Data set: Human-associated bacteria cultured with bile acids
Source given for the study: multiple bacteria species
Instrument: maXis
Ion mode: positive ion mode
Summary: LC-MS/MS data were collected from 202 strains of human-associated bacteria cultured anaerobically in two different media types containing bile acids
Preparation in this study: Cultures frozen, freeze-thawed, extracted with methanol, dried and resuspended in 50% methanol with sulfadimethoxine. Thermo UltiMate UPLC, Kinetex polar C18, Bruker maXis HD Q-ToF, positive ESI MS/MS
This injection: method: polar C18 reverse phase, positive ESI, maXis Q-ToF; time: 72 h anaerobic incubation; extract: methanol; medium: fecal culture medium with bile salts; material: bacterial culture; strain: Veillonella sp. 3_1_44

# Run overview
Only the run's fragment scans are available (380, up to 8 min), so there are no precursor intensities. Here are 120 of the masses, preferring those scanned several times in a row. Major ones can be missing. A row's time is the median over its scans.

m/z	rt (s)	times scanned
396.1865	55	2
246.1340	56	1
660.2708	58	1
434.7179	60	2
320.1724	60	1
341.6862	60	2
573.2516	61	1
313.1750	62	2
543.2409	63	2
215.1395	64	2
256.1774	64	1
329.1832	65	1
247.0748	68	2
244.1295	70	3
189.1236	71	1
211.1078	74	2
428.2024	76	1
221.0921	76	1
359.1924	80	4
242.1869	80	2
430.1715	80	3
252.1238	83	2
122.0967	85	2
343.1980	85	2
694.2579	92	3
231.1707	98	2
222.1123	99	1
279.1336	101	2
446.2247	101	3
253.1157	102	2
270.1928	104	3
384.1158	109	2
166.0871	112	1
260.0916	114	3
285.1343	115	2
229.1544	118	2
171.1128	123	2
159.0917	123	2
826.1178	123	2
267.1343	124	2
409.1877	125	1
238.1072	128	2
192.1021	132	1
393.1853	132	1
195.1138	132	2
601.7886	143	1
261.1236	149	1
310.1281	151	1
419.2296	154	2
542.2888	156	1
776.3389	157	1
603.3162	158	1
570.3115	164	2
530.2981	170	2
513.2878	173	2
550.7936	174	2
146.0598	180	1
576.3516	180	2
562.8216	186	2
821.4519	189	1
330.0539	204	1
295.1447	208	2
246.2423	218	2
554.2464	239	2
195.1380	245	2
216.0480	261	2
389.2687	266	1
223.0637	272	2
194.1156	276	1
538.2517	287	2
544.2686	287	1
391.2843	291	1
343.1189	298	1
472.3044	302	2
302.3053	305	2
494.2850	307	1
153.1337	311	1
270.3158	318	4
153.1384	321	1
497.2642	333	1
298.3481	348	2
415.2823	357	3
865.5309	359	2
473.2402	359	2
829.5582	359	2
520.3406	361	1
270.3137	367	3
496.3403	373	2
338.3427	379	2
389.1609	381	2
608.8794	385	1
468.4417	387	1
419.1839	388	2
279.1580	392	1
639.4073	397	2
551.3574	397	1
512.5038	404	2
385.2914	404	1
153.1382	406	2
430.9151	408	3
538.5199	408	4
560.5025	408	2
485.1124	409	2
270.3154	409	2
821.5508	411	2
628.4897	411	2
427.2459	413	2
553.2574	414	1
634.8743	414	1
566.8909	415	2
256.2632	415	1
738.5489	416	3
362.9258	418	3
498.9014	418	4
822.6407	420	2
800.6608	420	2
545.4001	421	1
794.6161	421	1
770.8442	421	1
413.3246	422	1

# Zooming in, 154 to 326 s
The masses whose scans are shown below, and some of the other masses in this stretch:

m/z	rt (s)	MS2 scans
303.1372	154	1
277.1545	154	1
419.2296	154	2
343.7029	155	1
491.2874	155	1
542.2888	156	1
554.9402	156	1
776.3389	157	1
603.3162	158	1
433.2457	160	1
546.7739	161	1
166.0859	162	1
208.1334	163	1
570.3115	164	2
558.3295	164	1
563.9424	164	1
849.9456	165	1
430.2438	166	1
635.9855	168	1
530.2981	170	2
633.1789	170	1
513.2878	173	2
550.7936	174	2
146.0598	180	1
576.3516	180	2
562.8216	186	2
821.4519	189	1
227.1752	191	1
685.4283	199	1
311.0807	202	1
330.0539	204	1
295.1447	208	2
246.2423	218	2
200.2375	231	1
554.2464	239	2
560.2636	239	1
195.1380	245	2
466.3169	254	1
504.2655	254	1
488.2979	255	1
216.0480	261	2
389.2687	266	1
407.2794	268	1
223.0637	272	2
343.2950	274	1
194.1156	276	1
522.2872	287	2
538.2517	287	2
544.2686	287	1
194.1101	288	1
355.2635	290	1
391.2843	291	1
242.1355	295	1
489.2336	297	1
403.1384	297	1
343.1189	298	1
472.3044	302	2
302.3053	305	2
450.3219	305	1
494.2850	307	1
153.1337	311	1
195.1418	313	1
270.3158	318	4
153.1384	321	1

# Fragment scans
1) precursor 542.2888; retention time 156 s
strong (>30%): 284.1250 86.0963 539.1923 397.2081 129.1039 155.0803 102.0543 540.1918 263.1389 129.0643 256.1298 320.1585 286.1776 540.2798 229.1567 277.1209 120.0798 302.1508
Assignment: Low-mass fragments fit 102.0543 C4H8NO2+, 86.0963 C5H12N+. No confident formula. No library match.

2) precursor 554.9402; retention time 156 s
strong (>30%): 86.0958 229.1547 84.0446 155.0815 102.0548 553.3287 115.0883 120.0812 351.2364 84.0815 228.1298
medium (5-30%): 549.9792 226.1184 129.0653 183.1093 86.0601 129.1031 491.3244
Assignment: Low-mass fragments fit 120.0812 C8H10N+, 102.0548 C4H8NO2+, 86.0958 C5H12N+, 84.0815 C5H10N+, 84.0446 C4H6NO+. No confident formula. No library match.

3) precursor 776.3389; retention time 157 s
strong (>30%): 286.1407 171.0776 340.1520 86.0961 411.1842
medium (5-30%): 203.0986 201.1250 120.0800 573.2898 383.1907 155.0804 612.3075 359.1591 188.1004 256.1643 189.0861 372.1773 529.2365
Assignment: Low-mass fragments fit 120.0800 C8H10N+, 86.0961 C5H12N+. No confident formula. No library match.

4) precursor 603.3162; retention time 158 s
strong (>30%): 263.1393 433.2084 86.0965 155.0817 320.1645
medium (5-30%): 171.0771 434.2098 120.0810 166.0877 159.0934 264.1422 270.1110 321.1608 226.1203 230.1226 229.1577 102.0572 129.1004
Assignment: Likely formula C29H42N6O8 ([M+H]+, ion C29H43N6O8+). A better scan would help confirm this.

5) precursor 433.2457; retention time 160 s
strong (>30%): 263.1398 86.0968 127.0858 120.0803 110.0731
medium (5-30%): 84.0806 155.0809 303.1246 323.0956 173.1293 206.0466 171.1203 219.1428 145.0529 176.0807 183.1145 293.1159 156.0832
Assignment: Low-mass fragments fit 120.0803 C8H10N+, 86.0968 C5H12N+, 84.0806 C5H10N+. No confident formula. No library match.

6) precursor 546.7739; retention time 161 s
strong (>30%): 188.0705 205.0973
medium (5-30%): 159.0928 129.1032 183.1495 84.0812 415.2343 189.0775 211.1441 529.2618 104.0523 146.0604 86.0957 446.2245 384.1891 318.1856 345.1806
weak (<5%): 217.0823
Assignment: Low-mass fragments fit 129.1032 C6H13N2O+, 86.0957 C5H12N+, 84.0812 C5H10N+. No confident formula. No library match.

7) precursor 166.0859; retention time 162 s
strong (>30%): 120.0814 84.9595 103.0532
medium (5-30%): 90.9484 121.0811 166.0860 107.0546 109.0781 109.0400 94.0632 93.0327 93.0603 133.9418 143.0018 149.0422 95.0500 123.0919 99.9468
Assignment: Precursor loses CH2O2 to 120.0814. Ion formula probably C9H12NO2+. A better scan would help confirm this.

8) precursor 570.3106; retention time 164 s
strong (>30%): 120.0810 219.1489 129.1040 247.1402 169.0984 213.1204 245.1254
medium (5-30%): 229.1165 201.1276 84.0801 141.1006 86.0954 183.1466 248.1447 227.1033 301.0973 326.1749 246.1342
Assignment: Low-mass fragments fit 120.0810 C8H10N+, 86.0954 C5H12N+, 84.0801 C5H10N+. No confident formula. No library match.

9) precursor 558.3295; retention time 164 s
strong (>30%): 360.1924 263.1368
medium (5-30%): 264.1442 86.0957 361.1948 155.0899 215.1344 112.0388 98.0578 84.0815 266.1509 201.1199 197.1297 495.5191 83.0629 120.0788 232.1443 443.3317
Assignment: Ion formula probably C29H44N5O6+.

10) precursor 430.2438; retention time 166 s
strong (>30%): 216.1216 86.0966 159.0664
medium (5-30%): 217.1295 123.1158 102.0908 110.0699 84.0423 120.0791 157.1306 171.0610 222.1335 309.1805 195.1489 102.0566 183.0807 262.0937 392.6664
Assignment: Ion formula probably C21H36NO8+. A better scan would help confirm this.

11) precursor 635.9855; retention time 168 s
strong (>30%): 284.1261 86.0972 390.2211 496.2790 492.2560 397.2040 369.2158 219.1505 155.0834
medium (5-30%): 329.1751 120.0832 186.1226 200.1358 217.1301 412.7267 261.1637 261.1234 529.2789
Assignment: Low-mass fragments fit 86.0972 C5H12N+. No confident formula. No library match.

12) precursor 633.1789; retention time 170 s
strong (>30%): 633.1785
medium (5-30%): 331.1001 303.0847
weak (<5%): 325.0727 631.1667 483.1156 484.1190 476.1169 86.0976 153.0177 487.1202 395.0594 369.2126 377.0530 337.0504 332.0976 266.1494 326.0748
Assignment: Precursor loses C6H10O4 to 487.1202. No confident formula. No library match.

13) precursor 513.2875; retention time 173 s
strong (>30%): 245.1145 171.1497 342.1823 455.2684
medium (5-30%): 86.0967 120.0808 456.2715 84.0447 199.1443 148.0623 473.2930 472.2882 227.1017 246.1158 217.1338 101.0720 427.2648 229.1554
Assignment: Low-mass fragments fit 171.1497 C9H19N2O+, 120.0808 C8H10N+, 86.0967 C5H12N+, 84.0447 C4H6NO+. No confident formula. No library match.

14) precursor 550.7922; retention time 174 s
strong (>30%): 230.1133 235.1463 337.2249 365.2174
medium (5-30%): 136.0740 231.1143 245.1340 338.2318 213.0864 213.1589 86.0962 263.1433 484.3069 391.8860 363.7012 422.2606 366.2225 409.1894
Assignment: Low-mass fragments fit 86.0962 C5H12N+. No confident formula. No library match.

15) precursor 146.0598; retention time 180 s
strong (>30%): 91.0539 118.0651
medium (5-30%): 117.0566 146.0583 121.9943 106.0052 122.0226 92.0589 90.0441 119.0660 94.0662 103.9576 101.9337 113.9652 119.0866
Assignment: Precursor loses CO to 118.0651. Ion formula C9H8NO+; adduct and structure open. A better scan would help confirm this.

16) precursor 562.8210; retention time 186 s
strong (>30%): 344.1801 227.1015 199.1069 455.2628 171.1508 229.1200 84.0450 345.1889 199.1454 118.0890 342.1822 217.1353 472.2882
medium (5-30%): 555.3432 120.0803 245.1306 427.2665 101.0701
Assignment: Low-mass fragments fit 120.0803 C8H10N+, 101.0701 C4H9N2O+, 84.0450 C4H6NO+. No confident formula. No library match.

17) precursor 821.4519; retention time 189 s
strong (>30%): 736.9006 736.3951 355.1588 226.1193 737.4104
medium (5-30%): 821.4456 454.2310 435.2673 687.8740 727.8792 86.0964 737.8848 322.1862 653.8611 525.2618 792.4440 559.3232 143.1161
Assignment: Low-mass fragments fit 86.0964 C5H12N+. No confident formula. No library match.

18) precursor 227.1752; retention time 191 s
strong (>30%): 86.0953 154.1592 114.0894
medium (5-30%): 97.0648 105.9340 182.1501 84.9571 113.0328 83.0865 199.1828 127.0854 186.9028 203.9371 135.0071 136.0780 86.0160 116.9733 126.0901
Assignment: Ion formula C12H23N2O2+; adduct and structure open.

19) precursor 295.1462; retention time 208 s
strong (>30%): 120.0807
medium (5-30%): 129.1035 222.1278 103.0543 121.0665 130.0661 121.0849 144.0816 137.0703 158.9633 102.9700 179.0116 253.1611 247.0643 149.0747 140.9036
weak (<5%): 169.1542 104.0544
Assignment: Likely formula C18H18N2O2 ([M+H]+, ion C18H19N2O2+). A better scan would help confirm this.

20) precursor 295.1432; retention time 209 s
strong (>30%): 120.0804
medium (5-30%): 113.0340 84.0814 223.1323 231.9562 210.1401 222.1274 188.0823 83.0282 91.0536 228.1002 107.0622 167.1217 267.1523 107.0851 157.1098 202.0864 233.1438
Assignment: Ion formula probably C18H19N2O2+. A better scan would help confirm this.
Ranked candidates for C18H20N2O3 [M+H-H2O]+:
- Phe-Phe, NC(Cc1ccccc1)C(=O)NC(Cc1ccccc1)C(=O)O (0.28)
- other (0.72)

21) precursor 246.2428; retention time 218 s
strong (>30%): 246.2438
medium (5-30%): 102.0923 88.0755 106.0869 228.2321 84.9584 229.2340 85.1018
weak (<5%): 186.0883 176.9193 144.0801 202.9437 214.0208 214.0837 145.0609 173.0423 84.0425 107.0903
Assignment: Precursor loses H2O to 228.2321. Ion formula C14H32NO2+; adduct and structure open.

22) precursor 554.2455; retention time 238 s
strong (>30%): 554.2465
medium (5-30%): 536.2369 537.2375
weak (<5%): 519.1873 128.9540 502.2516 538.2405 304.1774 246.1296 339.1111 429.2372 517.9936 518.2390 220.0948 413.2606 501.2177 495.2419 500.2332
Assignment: Precursor loses H2O to 536.2369. No confident formula. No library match.

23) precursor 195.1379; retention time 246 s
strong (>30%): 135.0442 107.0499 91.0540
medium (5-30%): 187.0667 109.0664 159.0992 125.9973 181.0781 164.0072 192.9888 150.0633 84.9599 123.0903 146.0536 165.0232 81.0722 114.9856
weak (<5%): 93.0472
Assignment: Ion formula C12H19O2+; adduct and structure open. A better scan would help confirm this. Some main peaks are unassigned, so the spectrum may be mixed.

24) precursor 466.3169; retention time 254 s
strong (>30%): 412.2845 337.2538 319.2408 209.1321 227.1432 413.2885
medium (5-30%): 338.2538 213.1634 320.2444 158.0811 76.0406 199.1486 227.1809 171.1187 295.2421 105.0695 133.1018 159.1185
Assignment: Tentative: glycocholic acid (C26H43NO6, [M+H]+), CC(CCC(O)=NCC(=O)O)C1CCC2C3C(O)CC4CC(O)CCC4(C)C3CC(O)C12C, or a close isomer. Class: Lipids and lipid-like molecules / Steroids and steroid derivatives.

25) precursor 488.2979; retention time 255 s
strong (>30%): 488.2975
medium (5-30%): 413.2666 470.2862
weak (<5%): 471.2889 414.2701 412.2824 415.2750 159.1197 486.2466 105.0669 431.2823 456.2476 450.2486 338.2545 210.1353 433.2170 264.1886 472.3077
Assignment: Comes out with scan 24, and together they fit one molecule, C26H43NO6, as [M+H]+ there and [M+Na]+ here. Precursor loses H2O to 470.2862, C2H5NO2 to 413.2666. [M+Na]+ of C26H43NO6; a weak lead is glycocholic acid, CC(CCC(=O)NCC(=O)O)C1CCC2C3C(O)CC4CC(O)CCC4(C)C3CC(O)C12C or something close to it. A better scan would help confirm this.

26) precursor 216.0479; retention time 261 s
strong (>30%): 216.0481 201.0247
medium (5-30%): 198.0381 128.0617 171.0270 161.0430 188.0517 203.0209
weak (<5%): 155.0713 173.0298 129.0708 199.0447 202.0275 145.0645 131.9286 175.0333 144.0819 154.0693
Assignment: Likely formula C12H9NOS ([M+H]+, ion C12H10NOS+).

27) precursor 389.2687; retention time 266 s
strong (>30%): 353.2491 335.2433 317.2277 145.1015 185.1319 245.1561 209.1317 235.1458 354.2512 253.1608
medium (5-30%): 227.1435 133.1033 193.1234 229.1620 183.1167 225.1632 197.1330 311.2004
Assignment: [M+H-H2O]+ of C24H38O5, probably 7-Ketodeoxycholic acid, CC(CCC(=O)O)C1CCC2C3C(=O)CC4CC(O)CCC4(C)C3CC(O)C12C.

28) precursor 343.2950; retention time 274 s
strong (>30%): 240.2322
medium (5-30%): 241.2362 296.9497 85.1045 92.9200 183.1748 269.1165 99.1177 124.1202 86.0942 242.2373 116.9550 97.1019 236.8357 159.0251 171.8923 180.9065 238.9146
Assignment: Ion formula C19H39N2O3+; adduct and structure open. Likely class: Carboxylic acids and derivatives.

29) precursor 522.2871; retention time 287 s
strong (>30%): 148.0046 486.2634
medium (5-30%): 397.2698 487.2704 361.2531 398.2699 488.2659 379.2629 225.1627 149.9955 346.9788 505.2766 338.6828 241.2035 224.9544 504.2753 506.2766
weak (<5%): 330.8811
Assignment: Tentative: Taurodeoxycholic acid (C26H45NO6S, [M+Na]+), CC(CCC(=O)NCCS(=O)(=O)O)C1CCC2C3CCC4CC(O)CCC4(C)C3CC(O)C12C, or a close isomer. The spectrum does not separate it from Taurochenodeoxycholic acid (CC(CCC(=O)NCCS(=O)(=O)O)C1CCC2C3C(O)CC4CC(O)CCC4(C)C3CCC12C).

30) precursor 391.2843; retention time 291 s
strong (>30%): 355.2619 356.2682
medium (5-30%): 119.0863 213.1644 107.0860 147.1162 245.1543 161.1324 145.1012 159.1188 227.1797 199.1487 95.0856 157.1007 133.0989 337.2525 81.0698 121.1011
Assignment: [M+H-H2O]+, C24H40O5, CC(CCC(=O)O)C1CCC2C3C(O)CC4CC(O)CCC4(C)C3CC(O)C12C, cholic acid [level 2]

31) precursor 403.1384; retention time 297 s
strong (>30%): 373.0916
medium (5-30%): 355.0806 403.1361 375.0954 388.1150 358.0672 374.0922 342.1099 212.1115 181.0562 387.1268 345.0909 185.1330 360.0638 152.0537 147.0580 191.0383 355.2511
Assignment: Likely formula C21H22O8 ([M+H]+, ion C21H23O8+). Likely class: Flavonoids.
Ranked candidates for C21H22O8 [M+H]+:
- Hexamethylquercetagetin, COc1ccc(-c2oc3cc(OC)c(OC)c(OC)c3c(=O)c2OC)cc1OC (0.07)
- COc1ccc(OC)c(-c2cc(=O)c3c(OC)c(OC)c(OC)c(OC)c3o2)c1 (0.04)
- Nobiletin, COc1ccc(-c2cc(=O)c3c(OC)c(OC)c(OC)c(OC)c3o2)cc1OC (0.03)
- other (0.86)

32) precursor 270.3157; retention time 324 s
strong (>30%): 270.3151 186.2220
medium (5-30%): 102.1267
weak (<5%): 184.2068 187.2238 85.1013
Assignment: Ion formula C18H40N+; adduct and structure open. Likely class: Organonitrogen compounds.

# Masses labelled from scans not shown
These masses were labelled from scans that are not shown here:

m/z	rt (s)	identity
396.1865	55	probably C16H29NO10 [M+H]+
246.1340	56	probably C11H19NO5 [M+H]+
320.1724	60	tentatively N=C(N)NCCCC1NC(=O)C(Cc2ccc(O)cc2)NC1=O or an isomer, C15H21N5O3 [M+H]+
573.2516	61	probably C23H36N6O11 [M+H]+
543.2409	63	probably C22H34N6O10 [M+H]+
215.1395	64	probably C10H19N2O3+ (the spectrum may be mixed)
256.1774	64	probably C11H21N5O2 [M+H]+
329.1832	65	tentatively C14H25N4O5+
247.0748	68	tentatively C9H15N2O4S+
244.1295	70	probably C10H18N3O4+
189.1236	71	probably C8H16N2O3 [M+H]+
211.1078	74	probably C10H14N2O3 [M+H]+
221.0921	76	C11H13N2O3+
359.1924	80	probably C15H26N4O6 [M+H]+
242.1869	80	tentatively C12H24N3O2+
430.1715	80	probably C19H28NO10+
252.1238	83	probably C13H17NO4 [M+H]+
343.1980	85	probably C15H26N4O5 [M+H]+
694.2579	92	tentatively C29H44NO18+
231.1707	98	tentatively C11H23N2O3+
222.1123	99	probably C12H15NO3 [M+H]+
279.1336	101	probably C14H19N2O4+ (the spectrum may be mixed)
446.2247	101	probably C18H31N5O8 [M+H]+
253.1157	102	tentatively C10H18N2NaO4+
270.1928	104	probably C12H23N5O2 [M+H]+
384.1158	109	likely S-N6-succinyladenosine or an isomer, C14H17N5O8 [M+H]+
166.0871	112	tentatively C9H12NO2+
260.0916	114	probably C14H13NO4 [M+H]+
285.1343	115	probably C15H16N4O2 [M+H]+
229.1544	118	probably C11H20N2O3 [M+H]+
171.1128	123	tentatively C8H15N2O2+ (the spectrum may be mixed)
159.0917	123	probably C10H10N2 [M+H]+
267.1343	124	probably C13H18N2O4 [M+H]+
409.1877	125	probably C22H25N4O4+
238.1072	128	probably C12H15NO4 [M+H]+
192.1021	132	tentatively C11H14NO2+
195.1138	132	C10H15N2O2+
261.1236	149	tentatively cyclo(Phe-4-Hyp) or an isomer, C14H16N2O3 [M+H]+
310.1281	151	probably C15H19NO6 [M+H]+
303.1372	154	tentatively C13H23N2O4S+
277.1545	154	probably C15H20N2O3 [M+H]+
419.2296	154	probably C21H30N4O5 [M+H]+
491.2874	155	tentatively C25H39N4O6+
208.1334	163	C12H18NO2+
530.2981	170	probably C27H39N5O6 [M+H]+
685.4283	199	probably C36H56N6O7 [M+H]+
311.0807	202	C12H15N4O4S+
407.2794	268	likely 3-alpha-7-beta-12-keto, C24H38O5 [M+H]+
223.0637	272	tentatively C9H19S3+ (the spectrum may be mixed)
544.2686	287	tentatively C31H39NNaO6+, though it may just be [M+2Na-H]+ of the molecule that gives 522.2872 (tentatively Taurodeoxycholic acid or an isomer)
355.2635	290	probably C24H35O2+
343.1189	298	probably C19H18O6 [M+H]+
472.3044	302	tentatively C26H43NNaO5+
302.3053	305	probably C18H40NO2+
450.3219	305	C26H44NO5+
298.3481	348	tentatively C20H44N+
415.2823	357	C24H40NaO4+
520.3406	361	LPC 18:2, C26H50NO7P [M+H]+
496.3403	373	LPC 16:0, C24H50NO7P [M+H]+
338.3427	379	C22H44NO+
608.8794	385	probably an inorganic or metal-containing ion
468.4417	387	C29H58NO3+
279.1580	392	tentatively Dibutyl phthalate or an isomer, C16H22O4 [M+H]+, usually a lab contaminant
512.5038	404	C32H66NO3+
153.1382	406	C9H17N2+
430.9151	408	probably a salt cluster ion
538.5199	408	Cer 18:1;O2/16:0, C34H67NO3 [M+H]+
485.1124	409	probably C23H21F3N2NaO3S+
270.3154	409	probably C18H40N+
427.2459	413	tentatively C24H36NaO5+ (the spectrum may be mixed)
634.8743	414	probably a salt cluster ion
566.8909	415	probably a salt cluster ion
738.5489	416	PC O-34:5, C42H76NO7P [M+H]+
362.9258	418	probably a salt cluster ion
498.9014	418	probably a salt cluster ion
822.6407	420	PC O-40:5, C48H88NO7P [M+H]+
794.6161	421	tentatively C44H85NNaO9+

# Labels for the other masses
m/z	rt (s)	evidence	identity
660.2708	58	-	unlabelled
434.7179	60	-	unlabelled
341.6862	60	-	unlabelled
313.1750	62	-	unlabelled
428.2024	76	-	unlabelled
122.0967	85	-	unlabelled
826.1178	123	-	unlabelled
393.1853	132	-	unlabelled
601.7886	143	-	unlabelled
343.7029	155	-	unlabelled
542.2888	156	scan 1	unlabelled
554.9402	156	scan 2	unlabelled
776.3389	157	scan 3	unlabelled
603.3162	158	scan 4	probably C29H42N6O8 [M+H]+
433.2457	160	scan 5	unlabelled
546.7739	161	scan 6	unlabelled
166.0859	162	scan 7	tentatively C9H12NO2+
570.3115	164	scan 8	unlabelled
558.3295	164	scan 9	tentatively C29H44N5O6+
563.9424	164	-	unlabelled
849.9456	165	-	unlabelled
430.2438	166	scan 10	tentatively C21H36NO8+
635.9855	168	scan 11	unlabelled
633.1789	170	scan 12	unlabelled
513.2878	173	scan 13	unlabelled
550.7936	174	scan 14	unlabelled
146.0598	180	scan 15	probably C9H8NO+
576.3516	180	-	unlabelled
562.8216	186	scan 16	unlabelled
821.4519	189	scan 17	unlabelled
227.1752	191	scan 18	probably C12H23N2O2+
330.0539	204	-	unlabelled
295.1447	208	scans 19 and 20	probably C18H18N2O2 [M+H]+
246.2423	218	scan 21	probably C14H32NO2+
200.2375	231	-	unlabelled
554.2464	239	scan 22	unlabelled
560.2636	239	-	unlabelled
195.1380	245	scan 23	probably C12H19O2+ (the spectrum may be mixed)
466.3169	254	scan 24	tentatively glycocholic acid or an isomer, C26H43NO6 [M+H]+
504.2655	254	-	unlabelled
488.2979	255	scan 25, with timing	probably [M+Na]+ of the molecule that gives 466.3169 (tentatively glycocholic acid or an isomer)
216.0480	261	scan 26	probably C12H9NOS [M+H]+
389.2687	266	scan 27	likely 7-Ketodeoxycholic acid, C24H38O5 [M+H-H2O]+
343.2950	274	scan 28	C19H39N2O3+
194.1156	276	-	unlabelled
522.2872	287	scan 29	tentatively Taurodeoxycholic acid or an isomer, C26H45NO6S [M+Na]+
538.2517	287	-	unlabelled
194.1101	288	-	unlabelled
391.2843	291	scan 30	putatively cholic acid, C24H40O5 [M+H-H2O]+
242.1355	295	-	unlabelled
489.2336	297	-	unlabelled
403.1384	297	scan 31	probably C21H22O8 [M+H]+
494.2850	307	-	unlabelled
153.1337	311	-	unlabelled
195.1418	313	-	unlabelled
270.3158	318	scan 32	C18H40N+
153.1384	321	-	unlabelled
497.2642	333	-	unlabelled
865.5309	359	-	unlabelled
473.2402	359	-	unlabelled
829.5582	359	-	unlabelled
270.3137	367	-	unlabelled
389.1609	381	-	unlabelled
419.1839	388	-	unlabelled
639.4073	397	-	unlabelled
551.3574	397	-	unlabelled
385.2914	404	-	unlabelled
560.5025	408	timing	probably [M+Na]+ of the molecule that gives 538.5199 (Cer 18:1;O2/16:0)
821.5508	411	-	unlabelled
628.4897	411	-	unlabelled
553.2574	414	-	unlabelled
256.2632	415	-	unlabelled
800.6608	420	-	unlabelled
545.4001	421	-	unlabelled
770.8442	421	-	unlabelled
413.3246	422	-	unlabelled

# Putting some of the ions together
- At 254 s, 2 masses probably come from one molecule, tentatively glycocholic acid or an isomer (C26H43NO6): 466.3169 [M+H]+ and 488.2979 [M+Na]+.
- At 408 s, 2 masses probably come from one molecule, Cer 18:1;O2/16:0 (C34H67NO3): 538.5199 [M+H]+ and 560.5025 [M+Na]+.